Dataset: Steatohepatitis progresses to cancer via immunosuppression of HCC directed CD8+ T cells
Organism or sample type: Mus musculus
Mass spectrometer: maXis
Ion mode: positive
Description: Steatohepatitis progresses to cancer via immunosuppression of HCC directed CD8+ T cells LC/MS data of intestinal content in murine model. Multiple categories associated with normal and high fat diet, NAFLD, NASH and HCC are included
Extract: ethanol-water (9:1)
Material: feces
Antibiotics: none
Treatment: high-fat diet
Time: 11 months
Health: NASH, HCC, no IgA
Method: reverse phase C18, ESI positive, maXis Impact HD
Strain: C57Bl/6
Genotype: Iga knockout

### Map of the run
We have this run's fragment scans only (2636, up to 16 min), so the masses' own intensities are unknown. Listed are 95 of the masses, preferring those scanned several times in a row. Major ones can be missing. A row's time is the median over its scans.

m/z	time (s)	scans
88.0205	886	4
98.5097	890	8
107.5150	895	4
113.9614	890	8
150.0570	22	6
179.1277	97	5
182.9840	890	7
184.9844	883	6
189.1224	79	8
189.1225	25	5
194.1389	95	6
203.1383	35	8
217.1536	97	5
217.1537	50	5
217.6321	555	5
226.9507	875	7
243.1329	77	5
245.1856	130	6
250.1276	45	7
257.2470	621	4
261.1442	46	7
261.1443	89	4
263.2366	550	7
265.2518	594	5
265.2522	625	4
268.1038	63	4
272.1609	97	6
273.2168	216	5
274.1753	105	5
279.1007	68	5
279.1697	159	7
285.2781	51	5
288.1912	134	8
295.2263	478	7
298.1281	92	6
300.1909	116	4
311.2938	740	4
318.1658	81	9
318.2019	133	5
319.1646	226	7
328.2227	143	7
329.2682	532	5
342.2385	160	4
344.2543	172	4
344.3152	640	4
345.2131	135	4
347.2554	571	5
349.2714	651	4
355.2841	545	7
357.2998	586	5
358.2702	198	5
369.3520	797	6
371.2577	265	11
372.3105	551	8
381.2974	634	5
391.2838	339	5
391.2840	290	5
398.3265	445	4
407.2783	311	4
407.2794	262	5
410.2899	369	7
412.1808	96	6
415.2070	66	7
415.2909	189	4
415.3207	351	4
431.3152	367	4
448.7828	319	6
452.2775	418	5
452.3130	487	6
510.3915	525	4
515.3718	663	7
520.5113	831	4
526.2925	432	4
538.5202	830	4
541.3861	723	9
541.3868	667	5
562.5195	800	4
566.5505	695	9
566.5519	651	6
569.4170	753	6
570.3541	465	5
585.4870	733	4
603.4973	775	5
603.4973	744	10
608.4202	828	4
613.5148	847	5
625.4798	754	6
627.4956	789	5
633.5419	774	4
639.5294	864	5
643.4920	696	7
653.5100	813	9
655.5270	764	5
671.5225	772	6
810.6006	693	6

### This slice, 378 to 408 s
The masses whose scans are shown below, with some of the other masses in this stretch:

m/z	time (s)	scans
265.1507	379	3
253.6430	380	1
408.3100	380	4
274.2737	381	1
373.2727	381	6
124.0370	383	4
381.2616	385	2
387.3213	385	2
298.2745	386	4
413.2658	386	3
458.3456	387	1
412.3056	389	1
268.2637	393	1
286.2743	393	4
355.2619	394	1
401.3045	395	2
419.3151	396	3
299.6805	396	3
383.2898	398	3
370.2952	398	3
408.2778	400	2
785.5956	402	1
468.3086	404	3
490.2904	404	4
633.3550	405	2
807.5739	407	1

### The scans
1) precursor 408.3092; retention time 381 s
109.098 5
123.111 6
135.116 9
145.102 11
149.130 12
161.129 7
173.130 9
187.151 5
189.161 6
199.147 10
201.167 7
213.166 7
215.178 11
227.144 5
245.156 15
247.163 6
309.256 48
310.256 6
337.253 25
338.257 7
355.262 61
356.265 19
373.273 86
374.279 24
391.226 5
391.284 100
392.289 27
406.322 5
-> Tentatively 12-Ketolithocholic acid, CC(CCC(=O)O)C1CCC2C3CCC4CC(O)CCC4(C)C3CC(=O)C12C (C24H38O4, [M+NH4]+). Likely class: Steroids and steroid derivatives.
Fragment ions:
m/z 391.284 C24H39O4+ loss of NH3
m/z 373.273 C24H37O3+ loss of H2O + NH3
m/z 355.262 C24H35O2+ loss of 2 H2O + NH3
m/z 309.256 C23H33+
m/z 215.178 C16H23+
m/z 199.147 C15H19+
m/z 135.116 C10H15+
Structure candidates for C24H38O4 [M+NH4]+, most likely first:
12-Ketolithocholic acid, CC(CCC(=O)O)C1CCC2C3CCC4CC(O)CCC4(C)C3CC(=O)C12C (0.55)
7beta-Hydroxy-12-oxo-5beta-cholan-24-oic Acid, CC(CCC(=O)O)C1CCC2C3C(O)CC4CCCCC4(C)C3CC(=O)C12C (0.07)
3a,7k-chenodeoxy-cholic-acid, CC(CCC(=O)O)C1CCC2C3C(=O)CC4CC(O)CCC4(C)C3CCC12C (0.06)
something else (0.32)

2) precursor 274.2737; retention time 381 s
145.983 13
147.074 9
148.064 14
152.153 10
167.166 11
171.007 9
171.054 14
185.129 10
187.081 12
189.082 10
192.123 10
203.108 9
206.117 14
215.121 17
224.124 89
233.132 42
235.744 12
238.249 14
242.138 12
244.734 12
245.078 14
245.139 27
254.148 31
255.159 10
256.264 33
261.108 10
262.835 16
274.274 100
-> Best ion formula, uncertain: C16H36NO2+. Some main peaks are unassigned, so the spectrum may be mixed.

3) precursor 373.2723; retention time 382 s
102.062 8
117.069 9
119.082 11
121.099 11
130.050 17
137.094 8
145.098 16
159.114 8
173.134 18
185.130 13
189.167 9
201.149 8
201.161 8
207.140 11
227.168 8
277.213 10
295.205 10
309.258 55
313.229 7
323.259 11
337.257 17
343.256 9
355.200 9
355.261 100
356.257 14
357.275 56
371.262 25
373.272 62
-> Elutes with scan 1, and the two masses fit one molecule, C24H38O4, as [M+NH4]+ there and [M+H-H2O]+ here. That would make the ion C24H37O3+.

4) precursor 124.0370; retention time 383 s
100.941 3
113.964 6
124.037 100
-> Reads as inorganic or metal-containing ion. This scan alone may not settle the call.

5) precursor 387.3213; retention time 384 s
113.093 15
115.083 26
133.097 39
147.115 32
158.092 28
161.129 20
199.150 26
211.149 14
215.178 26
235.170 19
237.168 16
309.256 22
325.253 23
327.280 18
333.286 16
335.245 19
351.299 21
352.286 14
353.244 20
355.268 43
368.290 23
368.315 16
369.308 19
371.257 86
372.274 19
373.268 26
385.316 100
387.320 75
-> Composition C21H43N2O4+; not identified further. This scan alone may not settle the call. Some main peaks are unassigned, so the spectrum may be mixed.

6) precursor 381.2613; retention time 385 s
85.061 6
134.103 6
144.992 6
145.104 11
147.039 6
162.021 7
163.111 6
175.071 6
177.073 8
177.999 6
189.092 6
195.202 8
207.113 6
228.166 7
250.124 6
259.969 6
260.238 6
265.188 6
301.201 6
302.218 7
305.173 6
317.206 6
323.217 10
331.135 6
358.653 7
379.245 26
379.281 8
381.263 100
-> Best ion formula, uncertain: C22H37O5+. This scan alone may not settle the call.

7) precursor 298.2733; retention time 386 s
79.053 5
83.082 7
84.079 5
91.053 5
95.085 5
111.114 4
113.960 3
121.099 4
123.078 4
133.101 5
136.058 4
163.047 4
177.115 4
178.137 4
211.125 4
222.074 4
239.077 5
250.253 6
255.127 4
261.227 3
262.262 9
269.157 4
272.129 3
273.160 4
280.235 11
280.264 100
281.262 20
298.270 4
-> Composition C18H36NO2+; not identified further.

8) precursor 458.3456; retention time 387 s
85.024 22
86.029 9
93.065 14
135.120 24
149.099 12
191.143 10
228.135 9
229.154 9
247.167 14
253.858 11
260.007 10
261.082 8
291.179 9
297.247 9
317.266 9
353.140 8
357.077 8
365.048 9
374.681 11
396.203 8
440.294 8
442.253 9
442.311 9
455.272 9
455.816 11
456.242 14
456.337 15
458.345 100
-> Best ion formula, uncertain: C25H48NO6+. This scan alone may not settle the call.

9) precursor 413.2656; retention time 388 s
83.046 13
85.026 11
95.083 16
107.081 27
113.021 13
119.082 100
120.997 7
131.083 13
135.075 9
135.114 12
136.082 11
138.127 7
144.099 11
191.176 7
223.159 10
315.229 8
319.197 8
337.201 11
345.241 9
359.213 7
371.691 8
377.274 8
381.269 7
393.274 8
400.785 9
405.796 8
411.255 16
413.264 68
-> Best ion formula, uncertain: C24H38NaO4+.
Fragment ions:
m/z 413.264 C24H38NaO4+ (precursor)
m/z 345.241 C22H33O3+ loss of C2H5NaO
m/z 113.021 C3H6NaO3+
m/z 85.026 C2H6NaO2+
m/z 83.046 C3H8NaO+

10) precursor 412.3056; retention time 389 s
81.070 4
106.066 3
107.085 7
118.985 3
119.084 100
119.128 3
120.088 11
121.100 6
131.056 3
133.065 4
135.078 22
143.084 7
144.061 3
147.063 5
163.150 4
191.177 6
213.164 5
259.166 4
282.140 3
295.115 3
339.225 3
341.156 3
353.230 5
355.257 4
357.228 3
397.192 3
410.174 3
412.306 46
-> Best ion formula, uncertain: C23H42NO5+. This scan alone may not settle the call. Some main peaks are unassigned, so the spectrum may be mixed.

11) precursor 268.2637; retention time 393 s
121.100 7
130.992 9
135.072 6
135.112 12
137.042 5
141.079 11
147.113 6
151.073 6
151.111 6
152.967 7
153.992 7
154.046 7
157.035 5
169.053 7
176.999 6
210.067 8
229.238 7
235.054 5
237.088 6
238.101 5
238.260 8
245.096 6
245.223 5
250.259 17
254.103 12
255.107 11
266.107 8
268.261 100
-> Composition C17H34NO+; not identified further. This scan alone may not settle the call.

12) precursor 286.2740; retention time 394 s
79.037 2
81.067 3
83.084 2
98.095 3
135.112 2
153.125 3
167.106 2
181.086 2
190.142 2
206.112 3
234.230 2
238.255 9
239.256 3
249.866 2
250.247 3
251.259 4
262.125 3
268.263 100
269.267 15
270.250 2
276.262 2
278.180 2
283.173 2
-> C17H36NO2+; most likely C17H35NO2 as [M+H]+. No structure assigned. This scan alone may not settle the call.
Fragment ions:
m/z 268.263 C17H34NO+ loss of H2O

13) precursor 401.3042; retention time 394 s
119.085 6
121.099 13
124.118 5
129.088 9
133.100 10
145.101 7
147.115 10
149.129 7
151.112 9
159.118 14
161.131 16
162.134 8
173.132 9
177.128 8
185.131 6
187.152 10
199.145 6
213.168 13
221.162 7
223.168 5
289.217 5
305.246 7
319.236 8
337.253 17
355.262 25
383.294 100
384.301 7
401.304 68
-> [M+H-2H2O]+ of C26H44O5; a weak lead is CCOC(=O)CCC(C)C1CCC2C3C(O)C(O)C4CC(O)CCC4(C)C3CCC12C or something close to it.
Fragment ions:
m/z 401.304 C26H41O3+ (precursor)
m/z 383.294 C26H39O2+ loss of H2O
m/z 355.262 C24H35O2+ loss of C2H6O
m/z 337.253 C24H33O+
m/z 305.246 C20H33O2+ loss of C6H8O
m/z 289.217 C19H29O2+
m/z 223.168 C14H23O2+
m/z 185.131 C14H17+
m/z 173.132 C13H17+
m/z 161.131 C12H17+
m/z 151.112 C10H15O+
m/z 145.101 C11H13+
m/z 133.100 C10H13+
m/z 119.085 C9H11+
Structure candidates for C26H44O5 [M+H-2H2O]+, most likely first:
CCOC(=O)CCC(C)C1CCC2C3C(O)C(O)C4CC(O)CCC4(C)C3CCC12C (0.40)
something else (0.60)

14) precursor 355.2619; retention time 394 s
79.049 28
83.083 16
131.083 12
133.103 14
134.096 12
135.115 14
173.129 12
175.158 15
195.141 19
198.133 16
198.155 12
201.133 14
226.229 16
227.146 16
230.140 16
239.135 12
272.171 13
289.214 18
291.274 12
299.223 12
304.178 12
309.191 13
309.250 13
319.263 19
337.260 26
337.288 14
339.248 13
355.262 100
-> Composition C24H35O2+; not identified further. This scan alone may not settle the call. Some main peaks are unassigned, so the spectrum may be mixed.

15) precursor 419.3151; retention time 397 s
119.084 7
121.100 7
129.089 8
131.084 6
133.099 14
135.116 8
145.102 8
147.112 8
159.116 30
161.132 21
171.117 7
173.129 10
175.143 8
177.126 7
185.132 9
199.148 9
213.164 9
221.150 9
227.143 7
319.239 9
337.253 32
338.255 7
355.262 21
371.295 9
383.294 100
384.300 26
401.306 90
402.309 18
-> Appears at about the same time as scan 13, and together they fit one molecule, C26H44O5, as [M+H-2H2O]+ there and [M+H-H2O]+ here. That would make the ion C26H43O4+.
Fragment ions:
m/z 401.306 C26H41O3+ loss of H2O
m/z 383.294 C26H39O2+ loss of 2 H2O
m/z 355.262 C24H35O2+
m/z 337.253 C24H33O+
m/z 227.143 C16H19O+
m/z 199.148 C15H19+
m/z 185.132 C14H17+
m/z 171.117 C13H15+
m/z 161.132 C12H17+
m/z 159.116 C12H15+
m/z 135.116 C10H15+
m/z 121.100 C9H13+

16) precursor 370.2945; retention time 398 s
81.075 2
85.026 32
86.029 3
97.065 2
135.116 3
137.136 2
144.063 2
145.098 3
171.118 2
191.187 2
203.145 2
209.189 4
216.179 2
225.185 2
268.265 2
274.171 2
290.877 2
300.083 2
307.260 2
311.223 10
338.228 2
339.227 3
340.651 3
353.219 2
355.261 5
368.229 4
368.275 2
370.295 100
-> Composition C21H40NO4+; not identified further.

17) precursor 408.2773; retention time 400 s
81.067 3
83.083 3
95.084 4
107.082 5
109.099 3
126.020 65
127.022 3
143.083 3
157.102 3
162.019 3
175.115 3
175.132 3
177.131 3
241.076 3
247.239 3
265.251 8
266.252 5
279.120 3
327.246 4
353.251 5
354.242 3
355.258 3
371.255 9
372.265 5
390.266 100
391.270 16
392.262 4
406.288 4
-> C20H42NO5S+; most likely C20H41NO5S as [M+H]+. No structure assigned.
Fragment ions:
m/z 390.266 C20H40NO4S+ loss of H2O
m/z 265.251 C18H33O+
Structure candidates for C20H41NO5S [M+H]+, most likely first:
CCCCCCCCCCCCCCCC(O)CC(=O)NCCS(=O)(=O)O (in silico) (0.15)
something else (0.85)

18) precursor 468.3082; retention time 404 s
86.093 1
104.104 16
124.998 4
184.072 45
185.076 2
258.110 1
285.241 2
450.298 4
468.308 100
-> [M+H]+ of LPC 14:0, C22H46NO7P; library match, given at the level the spectrum supports.
Fragment ions:
m/z 468.308 C22H47NO7P+ (precursor)
m/z 450.298 C22H45NO6P+ loss of H2O
m/z 285.241 C17H33O3+
m/z 258.110 C8H21NO6P+
m/z 184.072 C5H15NO4P+

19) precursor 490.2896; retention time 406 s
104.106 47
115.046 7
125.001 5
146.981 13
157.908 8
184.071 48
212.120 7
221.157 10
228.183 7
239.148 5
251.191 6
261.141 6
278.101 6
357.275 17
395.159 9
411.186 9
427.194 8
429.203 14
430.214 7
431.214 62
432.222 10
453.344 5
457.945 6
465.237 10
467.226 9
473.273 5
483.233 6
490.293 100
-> Comes out with scan 18, and the two masses fit one molecule, C22H46NO7P, as [M+H]+ there and [M+Na]+ here. Going by this scan only: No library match. No formula scored well. Precursor loses C3H9N to 431.214. By mass alone: 104.106 C5H14NO+.

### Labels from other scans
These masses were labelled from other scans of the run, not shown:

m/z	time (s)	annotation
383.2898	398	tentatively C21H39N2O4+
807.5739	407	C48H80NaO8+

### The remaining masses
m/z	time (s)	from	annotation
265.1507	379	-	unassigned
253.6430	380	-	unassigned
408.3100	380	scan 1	tentatively 12-Ketolithocholic acid, C24H38O4 [M+NH4]+
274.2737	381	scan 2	tentatively C16H36NO2+ (the spectrum may be mixed)
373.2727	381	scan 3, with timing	probably [M+H-H2O]+ of the molecule that gives 408.3100 (tentatively 12-Ketolithocholic acid)
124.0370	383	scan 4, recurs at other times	probably an inorganic or metal-containing ion (perhaps background, or a peak's tail)
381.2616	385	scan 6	tentatively C22H37O5+
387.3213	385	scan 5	probably C21H43N2O4+ (the spectrum may be mixed)
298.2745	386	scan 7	probably C18H36NO2+
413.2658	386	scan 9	tentatively C24H38NaO4+
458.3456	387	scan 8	tentatively C25H48NO6+
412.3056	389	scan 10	tentatively C23H42NO5+ (the spectrum may be mixed)
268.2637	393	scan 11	probably C17H34NO+
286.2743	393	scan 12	probably C17H35NO2 [M+H]+
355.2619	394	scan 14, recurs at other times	probably C24H35O2+ (the spectrum may be mixed) (perhaps background, or a peak's tail)
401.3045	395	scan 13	tentatively CCOC(=O)CCC(C)C1CCC2C3C(O)C(O)C4CC(O)CCC4(C)C3CCC12C or an isomer, C26H44O5 [M+H-2H2O]+
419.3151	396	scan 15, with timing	probably [M+H-H2O]+ of the molecule that gives 401.3045 (C26H44O5)
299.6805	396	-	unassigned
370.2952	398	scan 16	probably C21H40NO4+
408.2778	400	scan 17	probably C20H41NO5S [M+H]+
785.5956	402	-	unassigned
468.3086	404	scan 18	putatively LPC 14:0, C22H46NO7P [M+H]+
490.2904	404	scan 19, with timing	probably [M+Na]+ of the molecule that gives 468.3086 (putatively LPC 14:0)
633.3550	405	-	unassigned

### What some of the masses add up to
- At 380 s, 2 masses probably come from one molecule, tentatively 12-Ketolithocholic acid (C24H38O4): 408.3100 [M+NH4]+ and 373.2727 [M+H-H2O]+.
- At 395 s, 2 masses probably come from one molecule, tentatively CCOC(=O)CCC(C)C1CCC2C3C(O)C(O)C4CC(O)CCC4(C)C3CCC12C or an isomer (C26H44O5): 401.3045 [M+H-2H2O]+ and 419.3151 [M+H-H2O]+.
- At 404 s, 2 masses probably come from one molecule, putatively LPC 14:0 (C22H46NO7P): 468.3086 [M+H]+ and 490.2904 [M+Na]+.